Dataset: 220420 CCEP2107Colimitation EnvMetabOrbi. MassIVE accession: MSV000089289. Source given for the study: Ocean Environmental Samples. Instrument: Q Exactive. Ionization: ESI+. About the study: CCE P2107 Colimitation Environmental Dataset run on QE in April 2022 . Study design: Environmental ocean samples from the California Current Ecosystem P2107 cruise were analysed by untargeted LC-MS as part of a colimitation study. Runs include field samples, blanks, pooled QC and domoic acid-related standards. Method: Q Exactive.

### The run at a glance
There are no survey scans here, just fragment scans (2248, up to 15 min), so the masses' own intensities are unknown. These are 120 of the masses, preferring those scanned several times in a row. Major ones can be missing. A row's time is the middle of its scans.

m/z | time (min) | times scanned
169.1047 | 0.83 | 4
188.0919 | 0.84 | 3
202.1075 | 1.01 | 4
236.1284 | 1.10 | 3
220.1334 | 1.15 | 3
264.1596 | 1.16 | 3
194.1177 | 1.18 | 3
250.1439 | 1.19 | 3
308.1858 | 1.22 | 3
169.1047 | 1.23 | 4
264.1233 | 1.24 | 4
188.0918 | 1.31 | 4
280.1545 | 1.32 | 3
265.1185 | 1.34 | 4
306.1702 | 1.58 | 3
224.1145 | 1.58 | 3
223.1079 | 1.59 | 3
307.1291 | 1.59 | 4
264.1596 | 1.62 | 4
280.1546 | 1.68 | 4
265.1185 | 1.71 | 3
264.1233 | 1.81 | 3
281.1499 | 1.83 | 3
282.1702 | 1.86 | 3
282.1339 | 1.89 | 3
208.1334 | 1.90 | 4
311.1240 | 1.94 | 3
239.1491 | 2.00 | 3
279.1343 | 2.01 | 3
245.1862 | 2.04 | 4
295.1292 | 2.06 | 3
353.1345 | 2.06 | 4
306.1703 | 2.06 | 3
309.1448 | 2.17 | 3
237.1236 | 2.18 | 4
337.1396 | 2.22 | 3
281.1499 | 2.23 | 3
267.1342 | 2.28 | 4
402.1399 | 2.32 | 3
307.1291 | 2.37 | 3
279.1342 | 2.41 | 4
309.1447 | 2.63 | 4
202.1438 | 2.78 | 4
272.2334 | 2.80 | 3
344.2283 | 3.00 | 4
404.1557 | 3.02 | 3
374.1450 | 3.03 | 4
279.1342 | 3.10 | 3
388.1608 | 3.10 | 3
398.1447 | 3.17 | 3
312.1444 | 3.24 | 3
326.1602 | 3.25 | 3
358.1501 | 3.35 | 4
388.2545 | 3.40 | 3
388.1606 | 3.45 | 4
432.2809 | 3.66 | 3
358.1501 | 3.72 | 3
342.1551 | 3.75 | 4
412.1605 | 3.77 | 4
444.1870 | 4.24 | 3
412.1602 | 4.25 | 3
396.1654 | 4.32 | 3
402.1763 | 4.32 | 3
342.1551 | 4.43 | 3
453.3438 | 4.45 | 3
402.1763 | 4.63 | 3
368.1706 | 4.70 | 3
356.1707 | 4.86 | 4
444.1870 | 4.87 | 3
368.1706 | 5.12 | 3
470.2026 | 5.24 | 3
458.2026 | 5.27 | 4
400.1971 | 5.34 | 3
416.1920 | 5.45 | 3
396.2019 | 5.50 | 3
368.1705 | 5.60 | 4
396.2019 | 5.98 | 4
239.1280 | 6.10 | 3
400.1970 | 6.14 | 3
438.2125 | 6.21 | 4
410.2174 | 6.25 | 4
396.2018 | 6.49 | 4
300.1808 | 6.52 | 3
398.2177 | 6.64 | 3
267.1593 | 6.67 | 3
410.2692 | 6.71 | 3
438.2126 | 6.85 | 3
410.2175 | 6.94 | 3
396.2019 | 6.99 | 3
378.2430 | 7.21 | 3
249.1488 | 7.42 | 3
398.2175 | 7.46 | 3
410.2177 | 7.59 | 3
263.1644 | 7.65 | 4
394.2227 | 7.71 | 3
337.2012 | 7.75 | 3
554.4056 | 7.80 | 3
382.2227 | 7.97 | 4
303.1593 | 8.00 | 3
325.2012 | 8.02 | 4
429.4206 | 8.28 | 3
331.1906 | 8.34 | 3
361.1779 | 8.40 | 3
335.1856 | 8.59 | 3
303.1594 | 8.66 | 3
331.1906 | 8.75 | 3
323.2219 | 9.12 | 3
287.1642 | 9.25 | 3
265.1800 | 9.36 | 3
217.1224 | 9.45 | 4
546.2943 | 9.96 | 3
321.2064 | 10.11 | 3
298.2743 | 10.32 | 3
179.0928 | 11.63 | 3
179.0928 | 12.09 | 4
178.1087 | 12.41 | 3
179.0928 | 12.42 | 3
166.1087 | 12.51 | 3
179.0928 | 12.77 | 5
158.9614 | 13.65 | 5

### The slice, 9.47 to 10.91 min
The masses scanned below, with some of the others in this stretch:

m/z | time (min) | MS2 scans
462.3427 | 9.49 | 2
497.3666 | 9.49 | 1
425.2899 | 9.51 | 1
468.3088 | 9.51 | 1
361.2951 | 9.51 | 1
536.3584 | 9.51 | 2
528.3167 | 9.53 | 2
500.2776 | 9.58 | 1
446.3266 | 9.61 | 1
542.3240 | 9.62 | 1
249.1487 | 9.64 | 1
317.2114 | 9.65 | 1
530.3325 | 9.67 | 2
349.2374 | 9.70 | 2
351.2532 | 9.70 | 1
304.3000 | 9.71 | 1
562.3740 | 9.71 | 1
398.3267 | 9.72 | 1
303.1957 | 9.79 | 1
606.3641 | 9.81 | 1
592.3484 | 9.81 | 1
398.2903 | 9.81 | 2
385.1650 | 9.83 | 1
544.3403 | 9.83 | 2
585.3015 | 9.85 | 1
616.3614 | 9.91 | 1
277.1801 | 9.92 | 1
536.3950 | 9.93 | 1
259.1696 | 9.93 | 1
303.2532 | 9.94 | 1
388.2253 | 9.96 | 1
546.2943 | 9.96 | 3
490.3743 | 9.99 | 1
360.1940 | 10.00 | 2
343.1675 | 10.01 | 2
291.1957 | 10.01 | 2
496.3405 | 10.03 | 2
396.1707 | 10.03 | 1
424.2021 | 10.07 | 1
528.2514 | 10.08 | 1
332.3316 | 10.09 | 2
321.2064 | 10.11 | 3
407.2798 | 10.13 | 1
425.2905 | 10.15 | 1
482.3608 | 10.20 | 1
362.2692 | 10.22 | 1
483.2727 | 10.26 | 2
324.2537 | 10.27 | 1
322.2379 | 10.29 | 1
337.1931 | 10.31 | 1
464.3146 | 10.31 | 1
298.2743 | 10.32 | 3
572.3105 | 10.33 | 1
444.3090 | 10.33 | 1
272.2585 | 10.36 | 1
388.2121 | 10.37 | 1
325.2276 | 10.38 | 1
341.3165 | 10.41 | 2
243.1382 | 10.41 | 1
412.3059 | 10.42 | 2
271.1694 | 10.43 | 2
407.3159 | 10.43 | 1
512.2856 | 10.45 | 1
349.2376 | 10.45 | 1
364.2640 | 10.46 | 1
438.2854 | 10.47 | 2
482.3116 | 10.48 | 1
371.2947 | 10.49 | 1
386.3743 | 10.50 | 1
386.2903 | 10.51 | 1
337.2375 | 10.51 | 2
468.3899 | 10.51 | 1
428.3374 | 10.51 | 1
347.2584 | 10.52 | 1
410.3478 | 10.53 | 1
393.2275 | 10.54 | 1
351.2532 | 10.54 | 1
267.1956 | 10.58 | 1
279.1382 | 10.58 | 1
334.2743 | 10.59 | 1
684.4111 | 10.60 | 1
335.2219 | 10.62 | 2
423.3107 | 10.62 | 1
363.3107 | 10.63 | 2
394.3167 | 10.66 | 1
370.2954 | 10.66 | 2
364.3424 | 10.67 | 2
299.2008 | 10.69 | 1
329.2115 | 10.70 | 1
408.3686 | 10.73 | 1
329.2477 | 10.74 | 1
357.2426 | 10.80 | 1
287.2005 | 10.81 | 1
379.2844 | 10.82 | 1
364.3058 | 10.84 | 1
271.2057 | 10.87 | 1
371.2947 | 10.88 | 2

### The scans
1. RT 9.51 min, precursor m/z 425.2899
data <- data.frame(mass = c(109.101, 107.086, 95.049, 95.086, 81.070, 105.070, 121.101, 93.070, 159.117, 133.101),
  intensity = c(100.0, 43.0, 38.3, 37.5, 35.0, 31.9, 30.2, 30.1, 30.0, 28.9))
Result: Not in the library, but it fragments like Radiclonic acid (CCC(C)CC(C)CC(CO)CC(C)C=C(C)C=C(CC(C)C(=O)O)C(=O)O) offset by +27.9949 = +CO. That gives C24H40O6 ([M+H]+). The formula is firmer than the structure.
Peaks:
- 81.070: C6H9+
- 93.070: C7H9+
- 95.049: C6H7O+
- 95.086: C7H11+
- 105.070: C8H9+
- 107.086: C8H11+
- 109.101: C8H13+
- 121.101: C9H13+
- 159.117: C12H15+

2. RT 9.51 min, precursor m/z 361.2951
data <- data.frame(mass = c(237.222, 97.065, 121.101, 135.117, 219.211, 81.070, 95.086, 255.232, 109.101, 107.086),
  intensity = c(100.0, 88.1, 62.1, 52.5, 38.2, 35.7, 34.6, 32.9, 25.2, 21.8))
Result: Best ion formula, uncertain: C20H41O5+. (p = 0.75).
Peaks:
- 81.070: C6H9+
- 95.086: C7H11+
- 97.065: C6H9O+
- 107.086: C8H11+
- 109.101: C8H13+
- 121.101: C9H13+
- 135.117: C10H15+
- 255.232: C16H31O2+

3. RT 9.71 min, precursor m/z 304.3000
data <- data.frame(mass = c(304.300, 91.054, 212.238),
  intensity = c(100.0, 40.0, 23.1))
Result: The ion is C21H38N+. (p = 1.00).
Peaks:
- 91.054: C7H7+
- 212.238: C14H30N+
- 304.300: C21H38N+ precursor

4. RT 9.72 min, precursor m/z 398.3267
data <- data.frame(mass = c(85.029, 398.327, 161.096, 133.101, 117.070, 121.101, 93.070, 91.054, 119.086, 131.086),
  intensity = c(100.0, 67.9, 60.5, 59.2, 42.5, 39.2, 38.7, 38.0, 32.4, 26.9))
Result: Best ion formula, uncertain: C23H44NO4+. (p = 0.54).
Peaks:
- 85.029: C4H5O2+
- 91.054: C7H7+
- 93.070: C7H9+
- 117.070: C9H9+
- 119.086: C9H11+
- 121.101: C9H13+
- 131.086: C10H11+
- 161.096: C11H13O+
- 398.327: C23H44NO4+ precursor

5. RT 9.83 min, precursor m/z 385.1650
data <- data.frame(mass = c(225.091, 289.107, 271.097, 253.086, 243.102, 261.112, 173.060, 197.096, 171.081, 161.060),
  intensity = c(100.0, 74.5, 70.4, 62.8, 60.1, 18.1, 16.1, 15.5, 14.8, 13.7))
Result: The ion is C22H25O6+. (p = 0.99).
Peaks:
- 161.060: C10H9O2+
- 171.081: C12H11O+
- 173.060: C11H9O2+
- 197.096: C14H13O+
- 225.091: C15H13O2+
- 243.102: C15H15O3+
- 253.086: C16H13O3+
- 261.112: C15H17O4+
- 271.097: C16H15O4+
- 289.107: C16H17O5+

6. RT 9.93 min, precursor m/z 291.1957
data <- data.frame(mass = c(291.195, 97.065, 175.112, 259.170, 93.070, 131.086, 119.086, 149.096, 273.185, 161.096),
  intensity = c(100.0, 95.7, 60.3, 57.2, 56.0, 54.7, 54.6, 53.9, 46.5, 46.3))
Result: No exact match. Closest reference: 8-[3-oxo-2-[(E)-pent-2-enyl]cyclopenten-1-yl]octanoic acid, CCC=CCC1=C(CCCCCCCC(=O)O)CCC1=O ([M+H]+ 293.2111), shifted by -2.0157 (-H2). Formula C18H26O3, [M+H]+. The formula is firmer than the structure.
Peaks:
- 93.070: C7H9+
- 97.065: C6H9O+
- 119.086: C9H11+
- 131.086: C10H11+
- 149.096: C10H13O+
- 161.096: C11H13O+
- 175.112: C12H15O+
- 273.185: C18H25O2+
- 291.195: C18H27O3+ precursor

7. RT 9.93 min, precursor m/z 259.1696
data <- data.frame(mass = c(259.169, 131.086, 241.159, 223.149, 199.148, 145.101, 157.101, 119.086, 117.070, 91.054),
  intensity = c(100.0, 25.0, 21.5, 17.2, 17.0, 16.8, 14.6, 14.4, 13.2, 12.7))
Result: The ion is C17H23O2+. (p = 1.00).
Peaks:
- 91.054: C7H7+
- 117.070: C9H9+
- 119.086: C9H11+
- 131.086: C10H11+
- 157.101: C12H13+
- 199.148: C15H19+
- 223.149: C17H19+
- 241.159: C17H21O+
- 259.169: C17H23O2+ precursor

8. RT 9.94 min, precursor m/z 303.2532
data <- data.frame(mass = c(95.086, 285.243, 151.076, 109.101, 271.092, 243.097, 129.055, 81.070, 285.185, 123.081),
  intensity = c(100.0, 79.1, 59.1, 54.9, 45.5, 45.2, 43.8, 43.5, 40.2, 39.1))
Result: Likely formula C17H34O4 ([M+H]+, ion C17H35O4+). (p = 0.97).
Peaks:
- 81.070: C6H9+
- 95.086: C7H11+
- 109.101: C8H13+
- 123.081: C8H11O+
- 129.055: C6H9O3+
- 285.243: C17H33O3+

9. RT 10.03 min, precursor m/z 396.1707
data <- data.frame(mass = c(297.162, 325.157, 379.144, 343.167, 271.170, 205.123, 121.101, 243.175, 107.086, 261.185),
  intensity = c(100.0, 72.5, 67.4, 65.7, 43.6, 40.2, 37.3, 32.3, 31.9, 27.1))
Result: The ion is C18H32Cl2NO4+. (p = 0.91).
Peaks:
- 107.086: C8H11+
- 121.101: C9H13+
- 205.123: C13H17O2+
- 243.175: C17H23O+
- 261.185: C17H25O2+
- 297.162: C17H26ClO2+
- 379.144: C18H29Cl2O4+

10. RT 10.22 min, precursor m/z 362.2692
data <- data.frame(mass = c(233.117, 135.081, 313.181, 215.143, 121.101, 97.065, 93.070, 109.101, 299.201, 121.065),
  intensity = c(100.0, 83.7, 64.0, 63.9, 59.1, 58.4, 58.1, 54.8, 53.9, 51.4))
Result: Likely formula C22H32O3 ([M+NH4]+, ion C22H36NO3+). (p = 0.94).
Peaks:
- 93.070: C7H9+
- 97.065: C6H9O+
- 109.101: C8H13+
- 121.065: C8H9O+
- 121.101: C9H13+
- 135.081: C9H11O+
- 215.143: C15H19O+
- 233.117: C14H17O3+
- 299.201: C20H27O2+

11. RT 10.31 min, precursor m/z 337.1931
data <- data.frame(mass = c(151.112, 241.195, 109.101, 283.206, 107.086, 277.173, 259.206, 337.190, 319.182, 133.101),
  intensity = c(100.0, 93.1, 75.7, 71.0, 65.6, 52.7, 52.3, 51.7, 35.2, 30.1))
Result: Neutral losses: H2O to 319.182, C2H4O2 to 277.173. Low-mass fragments fit 151.112 C10H15O+, 109.101 C8H13+, 107.086 C8H11+. Tentative formulas, best first: C20H30ClO2+ 0.30.

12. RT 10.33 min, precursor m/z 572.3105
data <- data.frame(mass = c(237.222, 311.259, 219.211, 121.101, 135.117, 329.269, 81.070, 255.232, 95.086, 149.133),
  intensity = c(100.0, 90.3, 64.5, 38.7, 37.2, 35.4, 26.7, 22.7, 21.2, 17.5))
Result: Probably SQMG 16:1, C25H46O11S, as [M+NH4]+. (p = 0.79).
Peaks:
- 81.070: C6H9+
- 95.086: C7H11+
- 121.101: C9H13+
- 135.117: C10H15+
- 149.133: C11H17+
- 219.211: C16H27+
- 237.222: C16H29O+
- 255.232: C16H31O2+
- 311.259: C19H35O3+
- 329.269: C19H37O4+

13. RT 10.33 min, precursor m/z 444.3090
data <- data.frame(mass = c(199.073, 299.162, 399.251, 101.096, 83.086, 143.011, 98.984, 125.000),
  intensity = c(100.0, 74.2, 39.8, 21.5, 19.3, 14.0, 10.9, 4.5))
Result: Likely formula C20H43O7P ([M+NH4]+, ion C20H47NO7P+). (p = 0.85).
Candidates for C20H43O7P [M+NH4]+, with the chance of each:
- 0.10 CCCCCCOCCOP(=O)(OCCOCCCC)OCCOCCCC (in silico)
- 0.90 none of these
Peaks:
- 83.086: C6H11+
- 98.984: H4O4P+
- 101.096: C6H13O+
- 125.000: C2H6O4P+
- 143.011: C2H8O5P+
- 199.073: C6H16O5P+
- 299.162: C12H28O6P+
- 399.251: C18H40O7P+

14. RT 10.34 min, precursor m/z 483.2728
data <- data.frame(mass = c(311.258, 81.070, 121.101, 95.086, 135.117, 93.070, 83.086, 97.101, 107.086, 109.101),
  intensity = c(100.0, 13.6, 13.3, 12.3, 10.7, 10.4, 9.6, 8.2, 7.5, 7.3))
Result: Likely formula C22H43O9P ([M+H]+, ion C22H44O9P+). (p = 0.96).
Peaks:
- 81.070: C6H9+
- 83.086: C6H11+
- 93.070: C7H9+
- 95.086: C7H11+
- 97.101: C7H13+
- 107.086: C8H11+
- 109.101: C8H13+
- 121.101: C9H13+
- 135.117: C10H15+
- 311.258: C19H35O3+

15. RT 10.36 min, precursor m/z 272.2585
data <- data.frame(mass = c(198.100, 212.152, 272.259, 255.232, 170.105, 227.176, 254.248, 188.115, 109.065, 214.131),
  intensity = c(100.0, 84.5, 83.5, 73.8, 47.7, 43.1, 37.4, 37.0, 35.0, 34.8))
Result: The ion is C16H34NO2+.

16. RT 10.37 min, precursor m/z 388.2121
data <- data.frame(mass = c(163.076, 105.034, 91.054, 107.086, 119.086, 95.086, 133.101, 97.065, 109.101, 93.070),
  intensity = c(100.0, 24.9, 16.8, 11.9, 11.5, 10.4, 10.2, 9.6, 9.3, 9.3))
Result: Likely formula C22H26O5 ([M+NH4]+, ion C22H30NO5+). (p = 0.71).
Peaks:
- 91.054: C7H7+
- 93.070: C7H9+
- 95.086: C7H11+
- 97.065: C6H9O+
- 105.034: C7H5O+
- 107.086: C8H11+
- 109.101: C8H13+
- 119.086: C9H11+
- 163.076: C10H11O2+

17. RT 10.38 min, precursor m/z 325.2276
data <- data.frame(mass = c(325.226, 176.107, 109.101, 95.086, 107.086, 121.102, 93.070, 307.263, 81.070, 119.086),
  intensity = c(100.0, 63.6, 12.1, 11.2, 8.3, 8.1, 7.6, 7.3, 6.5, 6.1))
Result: The ion is C21H29N2O+. (p = 1.00).
Peaks:
- 81.070: C6H9+
- 93.070: C7H9+
- 95.086: C7H11+
- 107.086: C8H11+
- 109.101: C8H13+
- 119.086: C9H11+
- 121.102: C9H13+
- 176.107: C11H14NO+
- 325.226: C21H29N2O+ precursor

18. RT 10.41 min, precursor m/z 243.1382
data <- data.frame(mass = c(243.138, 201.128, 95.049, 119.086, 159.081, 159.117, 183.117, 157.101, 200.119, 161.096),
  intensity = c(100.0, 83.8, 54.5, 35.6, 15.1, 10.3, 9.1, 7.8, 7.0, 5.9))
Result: The ion is C16H19O2+. (p = 1.00).
Peaks:
- 95.049: C6H7O+
- 119.086: C9H11+
- 157.101: C12H13+
- 159.081: C11H11O+
- 159.117: C12H15+
- 161.096: C11H13O+
- 183.117: C14H15+
- 201.128: C14H17O+
- 243.138: C16H19O2+ precursor

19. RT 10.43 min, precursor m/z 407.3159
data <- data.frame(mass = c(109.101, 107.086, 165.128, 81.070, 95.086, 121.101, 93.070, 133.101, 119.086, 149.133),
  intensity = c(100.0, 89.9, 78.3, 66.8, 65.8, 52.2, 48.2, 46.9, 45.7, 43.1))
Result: The ion is C25H43O4+. (p = 1.00).
Peaks:
- 81.070: C6H9+
- 93.070: C7H9+
- 95.086: C7H11+
- 107.086: C8H11+
- 109.101: C8H13+
- 119.086: C9H11+
- 121.101: C9H13+
- 149.133: C11H17+
- 165.128: C11H17O+

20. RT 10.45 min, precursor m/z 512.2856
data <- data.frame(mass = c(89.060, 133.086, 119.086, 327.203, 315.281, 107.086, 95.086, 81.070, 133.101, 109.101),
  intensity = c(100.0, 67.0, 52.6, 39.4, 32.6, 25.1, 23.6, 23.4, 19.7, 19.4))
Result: Likely formula C26H38O9 ([M+NH4]+, ion C26H42NO9+). (p = 0.82).
Peaks:
- 81.070: C6H9+
- 89.060: C4H9O2+
- 95.086: C7H11+
- 107.086: C8H11+
- 109.101: C8H13+
- 119.086: C9H11+
- 327.203: C14H31O8+

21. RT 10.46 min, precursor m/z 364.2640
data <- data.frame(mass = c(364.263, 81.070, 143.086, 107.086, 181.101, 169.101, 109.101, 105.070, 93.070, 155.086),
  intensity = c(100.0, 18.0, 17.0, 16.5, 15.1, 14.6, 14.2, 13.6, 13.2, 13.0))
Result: Best ion formula, uncertain: C25H34NO+. (p = 0.67).
Peaks:
- 81.070: C6H9+
- 93.070: C7H9+
- 105.070: C8H9+
- 107.086: C8H11+
- 109.101: C8H13+
- 143.086: C11H11+
- 155.086: C12H11+
- 169.101: C13H13+
- 181.101: C14H13+
- 364.263: C25H34NO+ precursor

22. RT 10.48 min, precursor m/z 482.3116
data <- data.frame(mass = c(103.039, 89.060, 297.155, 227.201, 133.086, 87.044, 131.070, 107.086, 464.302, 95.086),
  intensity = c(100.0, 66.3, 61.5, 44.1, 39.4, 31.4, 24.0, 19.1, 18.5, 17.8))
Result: Best ion formula, uncertain: C26H44NO7+. (p = 0.80).
Peaks:
- 87.044: C4H7O2+
- 95.086: C7H11+
- 103.039: C4H7O3+
- 107.086: C8H11+
- 131.070: C6H11O3+
- 227.201: C14H27O2+
- 464.302: C26H42NO6+

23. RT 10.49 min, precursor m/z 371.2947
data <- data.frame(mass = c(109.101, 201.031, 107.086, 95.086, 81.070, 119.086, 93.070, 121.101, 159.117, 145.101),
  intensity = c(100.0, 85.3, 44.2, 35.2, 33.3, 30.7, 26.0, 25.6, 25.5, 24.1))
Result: Likely formula C25H38O2 ([M+H]+, ion C25H39O2+). (p = 0.84).
Peaks:
- 81.070: C6H9+
- 93.070: C7H9+
- 95.086: C7H11+
- 107.086: C8H11+
- 109.101: C8H13+
- 119.086: C9H11+
- 121.101: C9H13+
- 159.117: C12H15+

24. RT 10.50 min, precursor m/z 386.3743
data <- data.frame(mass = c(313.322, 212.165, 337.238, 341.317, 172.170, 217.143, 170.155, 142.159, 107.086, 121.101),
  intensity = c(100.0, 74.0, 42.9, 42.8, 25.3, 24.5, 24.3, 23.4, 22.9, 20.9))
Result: Best ion formula, uncertain: C22H48N3O2+. This scan alone may not settle the call. (p = 0.83).
Peaks:
- 107.086: C8H11+
- 121.101: C9H13+
- 142.159: C9H20N+
- 170.155: C10H20NO+
- 172.170: C10H22NO+
- 212.165: C12H22NO2+
- 313.322: C19H41N2O+
- 341.317: C20H41N2O2+

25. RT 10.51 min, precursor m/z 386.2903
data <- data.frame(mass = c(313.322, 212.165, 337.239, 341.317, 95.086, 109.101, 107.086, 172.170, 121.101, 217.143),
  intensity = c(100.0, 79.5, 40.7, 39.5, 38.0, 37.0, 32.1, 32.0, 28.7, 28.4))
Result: Best ion formula, uncertain: C21H40NO5+. This scan alone may not settle the call. (p = 0.80).
Peaks:
- 95.086: C7H11+
- 107.086: C8H11+
- 109.101: C8H13+
- 121.101: C9H13+
- 172.170: C10H22NO+
- 212.165: C12H22NO2+
- 217.143: C11H21O4+

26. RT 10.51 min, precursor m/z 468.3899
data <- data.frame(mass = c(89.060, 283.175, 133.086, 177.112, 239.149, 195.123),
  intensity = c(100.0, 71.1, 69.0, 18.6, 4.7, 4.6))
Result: Likely formula C24H50O7 ([M+NH4]+, ion C24H54NO7+). (p = 0.84). Likely class: Organooxygen compounds.
Candidates for C24H50O7 [M+NH4]+, with the chance of each:
- 0.29 Hexaethylene glycol monododecyl ether, CCCCCCCCCCCCOCCOCCOCCOCCOCCOCCO
- 0.05 CCCCCCCCCCC(C)OCCOCCOCCOCCOCCOCCO (in silico)
- 0.66 none of these
Peaks:
- 195.123: C8H19O5+
- 239.149: C10H23O6+
- 283.175: C12H27O7+

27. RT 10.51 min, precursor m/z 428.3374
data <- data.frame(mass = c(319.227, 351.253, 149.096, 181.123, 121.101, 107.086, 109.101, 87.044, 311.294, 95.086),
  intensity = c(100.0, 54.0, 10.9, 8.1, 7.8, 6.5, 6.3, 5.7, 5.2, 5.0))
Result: Best ion formula, uncertain: C24H46NO5+. Possibly formed in the source. Some main peaks are unassigned, so the spectrum may be mixed.

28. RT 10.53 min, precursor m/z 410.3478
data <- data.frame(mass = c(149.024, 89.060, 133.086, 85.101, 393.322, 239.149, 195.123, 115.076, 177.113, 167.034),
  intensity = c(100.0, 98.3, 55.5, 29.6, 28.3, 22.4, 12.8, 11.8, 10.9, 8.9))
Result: Likely formula C21H44O6 ([M+NH4]+, ion C21H48NO6+). (p = 0.97).
Candidates for C21H44O6 [M+NH4]+, with the chance of each:
- 0.46 2-[2-[2-[2-(2-undecoxyethoxy)ethoxy]ethoxy]ethoxy]ethanol, CCCCCCCCCCCOCCOCCOCCOCCOCCO
- 0.04 CC(C)CCCCCCCCOCCOCCOCCOCCOCCO
- 0.50 none of these
Peaks:
- 85.101: C6H13+
- 115.076: C6H11O2+
- 195.123: C8H19O5+
- 239.149: C10H23O6+
- 393.322: C21H45O6+

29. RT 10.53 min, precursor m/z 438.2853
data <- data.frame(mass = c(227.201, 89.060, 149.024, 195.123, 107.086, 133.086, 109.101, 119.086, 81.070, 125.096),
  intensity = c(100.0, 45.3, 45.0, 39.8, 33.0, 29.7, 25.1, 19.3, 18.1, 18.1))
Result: The ion is C24H40NO6+. (p = 0.99).
Peaks:
- 81.070: C6H9+
- 107.086: C8H11+
- 109.101: C8H13+
- 119.086: C9H11+
- 125.096: C8H13O+
- 149.024: C8H5O3+
- 195.123: C8H19O5+
- 227.201: C14H27O2+

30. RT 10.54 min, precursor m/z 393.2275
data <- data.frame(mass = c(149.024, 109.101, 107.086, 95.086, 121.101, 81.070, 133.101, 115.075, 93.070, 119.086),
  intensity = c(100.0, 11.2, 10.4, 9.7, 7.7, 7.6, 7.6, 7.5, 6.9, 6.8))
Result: Likely formula C22H32O6 ([M+H]+, ion C22H33O6+). (p = 0.95).
Peaks:
- 81.070: C6H9+
- 93.070: C7H9+
- 95.086: C7H11+
- 107.086: C8H11+
- 109.101: C8H13+
- 115.075: C6H11O2+
- 119.086: C9H11+
- 121.101: C9H13+
- 149.024: C8H5O3+

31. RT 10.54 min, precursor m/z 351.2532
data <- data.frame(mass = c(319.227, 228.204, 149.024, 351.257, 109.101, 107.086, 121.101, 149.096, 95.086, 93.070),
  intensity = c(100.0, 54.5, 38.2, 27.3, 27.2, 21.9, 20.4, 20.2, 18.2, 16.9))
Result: Likely formula C21H34O4 ([M+H]+, ion C21H35O4+). (p = 0.87).
Peaks:
- 93.070: C7H9+
- 95.086: C7H11+
- 107.086: C8H11+
- 109.101: C8H13+
- 121.101: C9H13+
- 149.024: C8H5O3+
- 149.096: C10H13O+
- 319.227: C20H31O3+
- 351.257: C21H35O4+ precursor

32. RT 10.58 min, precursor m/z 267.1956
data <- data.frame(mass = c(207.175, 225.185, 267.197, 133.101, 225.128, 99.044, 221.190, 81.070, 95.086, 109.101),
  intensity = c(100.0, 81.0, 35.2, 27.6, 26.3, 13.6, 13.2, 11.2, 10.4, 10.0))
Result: The ion is C16H27O3+. (p = 0.99).
Peaks:
- 81.070: C6H9+
- 95.086: C7H11+
- 99.044: C5H7O2+
- 109.101: C8H13+
- 207.175: C14H23O+
- 221.190: C15H25O+
- 225.185: C14H25O2+
- 267.197: C16H27O3+ precursor

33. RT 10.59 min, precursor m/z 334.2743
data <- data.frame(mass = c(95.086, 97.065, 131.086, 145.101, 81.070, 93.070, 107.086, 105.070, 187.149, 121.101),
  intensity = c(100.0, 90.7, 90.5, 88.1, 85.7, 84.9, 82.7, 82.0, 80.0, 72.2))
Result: Likely formula C21H32O2 ([M+NH4]+, ion C21H36NO2+). (p = 0.83).
Peaks:
- 81.070: C6H9+
- 93.070: C7H9+
- 95.086: C7H11+
- 97.065: C6H9O+
- 105.070: C8H9+
- 107.086: C8H11+
- 121.101: C9H13+
- 131.086: C10H11+
- 187.149: C14H19+

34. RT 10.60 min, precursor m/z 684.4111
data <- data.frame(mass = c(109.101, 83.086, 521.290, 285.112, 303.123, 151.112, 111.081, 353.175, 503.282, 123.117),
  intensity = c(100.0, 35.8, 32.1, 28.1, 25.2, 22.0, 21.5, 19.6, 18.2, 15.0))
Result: Likely formula C39H54O9 ([M+NH4]+, ion C39H58NO9+). (p = 0.97).
Peaks:
- 83.086: C6H11+
- 109.101: C8H13+
- 111.081: C7H11O+
- 123.117: C9H15+
- 151.112: C10H15O+
- 285.112: C17H17O4+
- 303.123: C17H19O5+
- 353.175: C22H25O4+
- 521.290: C32H41O6+

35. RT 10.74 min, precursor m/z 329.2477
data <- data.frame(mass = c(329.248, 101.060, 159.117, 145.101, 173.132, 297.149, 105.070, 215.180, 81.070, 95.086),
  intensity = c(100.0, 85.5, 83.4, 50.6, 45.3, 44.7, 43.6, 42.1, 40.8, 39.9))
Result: The ion is C22H33O2+. (p = 0.99).
Peaks:
- 81.070: C6H9+
- 95.086: C7H11+
- 101.060: C5H9O2+
- 105.070: C8H9+
- 159.117: C12H15+
- 173.132: C13H17+
- 215.180: C16H23+
- 329.248: C22H33O2+ precursor

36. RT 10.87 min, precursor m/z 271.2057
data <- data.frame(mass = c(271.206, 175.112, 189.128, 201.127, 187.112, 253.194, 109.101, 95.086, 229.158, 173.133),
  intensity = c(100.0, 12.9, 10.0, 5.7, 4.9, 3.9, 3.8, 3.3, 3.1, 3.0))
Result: The ion is C19H27O+. (p = 1.00).
Peaks:
- 95.086: C7H11+
- 109.101: C8H13+
- 173.133: C13H17+
- 175.112: C12H15O+
- 187.112: C13H15O+
- 189.128: C13H17O+
- 201.127: C14H17O+
- 229.158: C16H21O+
- 253.194: C19H25+
- 271.206: C19H27O+ precursor

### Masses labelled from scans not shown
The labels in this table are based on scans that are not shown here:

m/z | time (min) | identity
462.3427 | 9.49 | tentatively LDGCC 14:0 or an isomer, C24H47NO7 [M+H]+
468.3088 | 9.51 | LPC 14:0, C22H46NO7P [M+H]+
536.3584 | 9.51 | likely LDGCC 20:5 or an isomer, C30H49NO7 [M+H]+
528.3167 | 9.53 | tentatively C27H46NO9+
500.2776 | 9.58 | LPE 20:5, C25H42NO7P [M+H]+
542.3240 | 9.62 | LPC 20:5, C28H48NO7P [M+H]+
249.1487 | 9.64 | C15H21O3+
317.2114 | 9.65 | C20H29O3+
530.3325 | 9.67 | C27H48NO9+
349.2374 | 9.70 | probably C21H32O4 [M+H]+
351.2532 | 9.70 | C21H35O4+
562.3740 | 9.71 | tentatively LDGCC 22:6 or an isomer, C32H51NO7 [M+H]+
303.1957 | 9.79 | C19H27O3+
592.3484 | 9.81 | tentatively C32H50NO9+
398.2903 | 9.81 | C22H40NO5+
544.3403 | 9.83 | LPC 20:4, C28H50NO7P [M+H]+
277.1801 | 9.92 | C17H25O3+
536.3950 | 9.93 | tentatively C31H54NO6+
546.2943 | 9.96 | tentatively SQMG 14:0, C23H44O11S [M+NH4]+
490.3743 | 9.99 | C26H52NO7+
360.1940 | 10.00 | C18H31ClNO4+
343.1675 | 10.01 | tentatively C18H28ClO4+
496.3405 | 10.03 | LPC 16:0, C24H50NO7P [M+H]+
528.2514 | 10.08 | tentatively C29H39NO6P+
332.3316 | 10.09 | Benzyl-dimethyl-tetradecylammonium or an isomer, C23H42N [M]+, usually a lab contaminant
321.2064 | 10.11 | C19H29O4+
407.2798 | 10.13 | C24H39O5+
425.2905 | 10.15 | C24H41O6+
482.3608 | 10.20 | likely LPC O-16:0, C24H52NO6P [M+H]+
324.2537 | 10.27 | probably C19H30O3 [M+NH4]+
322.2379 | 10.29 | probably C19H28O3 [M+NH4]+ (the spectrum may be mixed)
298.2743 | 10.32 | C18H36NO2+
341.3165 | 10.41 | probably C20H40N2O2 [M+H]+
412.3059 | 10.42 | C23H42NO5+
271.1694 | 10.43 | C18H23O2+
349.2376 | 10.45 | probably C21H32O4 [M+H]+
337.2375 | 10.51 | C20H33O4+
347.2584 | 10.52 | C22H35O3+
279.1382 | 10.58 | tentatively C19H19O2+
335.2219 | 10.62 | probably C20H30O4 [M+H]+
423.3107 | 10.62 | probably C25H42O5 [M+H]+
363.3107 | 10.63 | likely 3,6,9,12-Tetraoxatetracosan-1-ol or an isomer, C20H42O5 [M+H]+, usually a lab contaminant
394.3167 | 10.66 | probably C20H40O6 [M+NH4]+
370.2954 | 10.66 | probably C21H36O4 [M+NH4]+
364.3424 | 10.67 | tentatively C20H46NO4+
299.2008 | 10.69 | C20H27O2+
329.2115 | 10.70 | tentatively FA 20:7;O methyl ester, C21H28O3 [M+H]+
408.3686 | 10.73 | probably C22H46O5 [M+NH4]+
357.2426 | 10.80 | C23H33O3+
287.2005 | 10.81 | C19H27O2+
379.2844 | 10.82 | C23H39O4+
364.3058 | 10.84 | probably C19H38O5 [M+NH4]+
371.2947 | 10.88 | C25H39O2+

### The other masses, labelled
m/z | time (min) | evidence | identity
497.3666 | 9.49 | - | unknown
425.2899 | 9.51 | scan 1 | probably C24H40O6 [M+H]+
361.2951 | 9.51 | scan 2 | tentatively C20H41O5+
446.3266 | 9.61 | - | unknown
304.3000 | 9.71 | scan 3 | C21H38N+
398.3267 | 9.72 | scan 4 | tentatively C23H44NO4+
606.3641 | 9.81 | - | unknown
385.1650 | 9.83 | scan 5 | C22H25O6+
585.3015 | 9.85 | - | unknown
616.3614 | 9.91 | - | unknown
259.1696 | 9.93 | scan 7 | C17H23O2+
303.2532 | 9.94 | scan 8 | probably C17H34O4 [M+H]+
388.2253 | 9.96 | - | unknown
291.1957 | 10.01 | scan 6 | probably C18H26O3 [M+H]+
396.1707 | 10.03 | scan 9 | C18H32Cl2NO4+
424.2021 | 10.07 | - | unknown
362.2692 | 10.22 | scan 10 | probably C22H32O3 [M+NH4]+
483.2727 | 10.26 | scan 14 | probably C22H43O9P [M+H]+
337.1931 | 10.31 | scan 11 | unknown
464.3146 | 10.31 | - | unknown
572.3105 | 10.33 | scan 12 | likely SQMG 16:1, C25H46O11S [M+NH4]+
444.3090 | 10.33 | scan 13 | probably C20H43O7P [M+NH4]+
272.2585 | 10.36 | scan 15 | probably C16H34NO2+
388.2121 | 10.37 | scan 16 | probably C22H26O5 [M+NH4]+
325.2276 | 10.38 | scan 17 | C21H29N2O+
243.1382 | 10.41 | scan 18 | C16H19O2+
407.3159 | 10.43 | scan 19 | C25H43O4+
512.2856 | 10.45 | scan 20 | probably C26H38O9 [M+NH4]+
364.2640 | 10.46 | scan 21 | tentatively C25H34NO+
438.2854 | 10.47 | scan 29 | C24H40NO6+
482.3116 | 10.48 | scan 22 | tentatively C26H44NO7+
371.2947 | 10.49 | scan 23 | probably C25H38O2 [M+H]+
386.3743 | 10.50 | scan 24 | tentatively C22H48N3O2+
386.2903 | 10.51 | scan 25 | tentatively C21H40NO5+
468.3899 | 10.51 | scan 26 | probably C24H50O7 [M+NH4]+
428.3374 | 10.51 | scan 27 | tentatively C24H46NO5+ (the spectrum may be mixed)
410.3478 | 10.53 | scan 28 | probably C21H44O6 [M+NH4]+
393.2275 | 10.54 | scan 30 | probably C22H32O6 [M+H]+
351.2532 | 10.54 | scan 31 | probably C21H34O4 [M+H]+
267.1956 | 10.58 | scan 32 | C16H27O3+
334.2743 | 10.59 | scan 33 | probably C21H32O2 [M+NH4]+
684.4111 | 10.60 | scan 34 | probably C39H54O9 [M+NH4]+
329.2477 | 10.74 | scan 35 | C22H33O2+
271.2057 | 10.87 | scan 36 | C19H27O+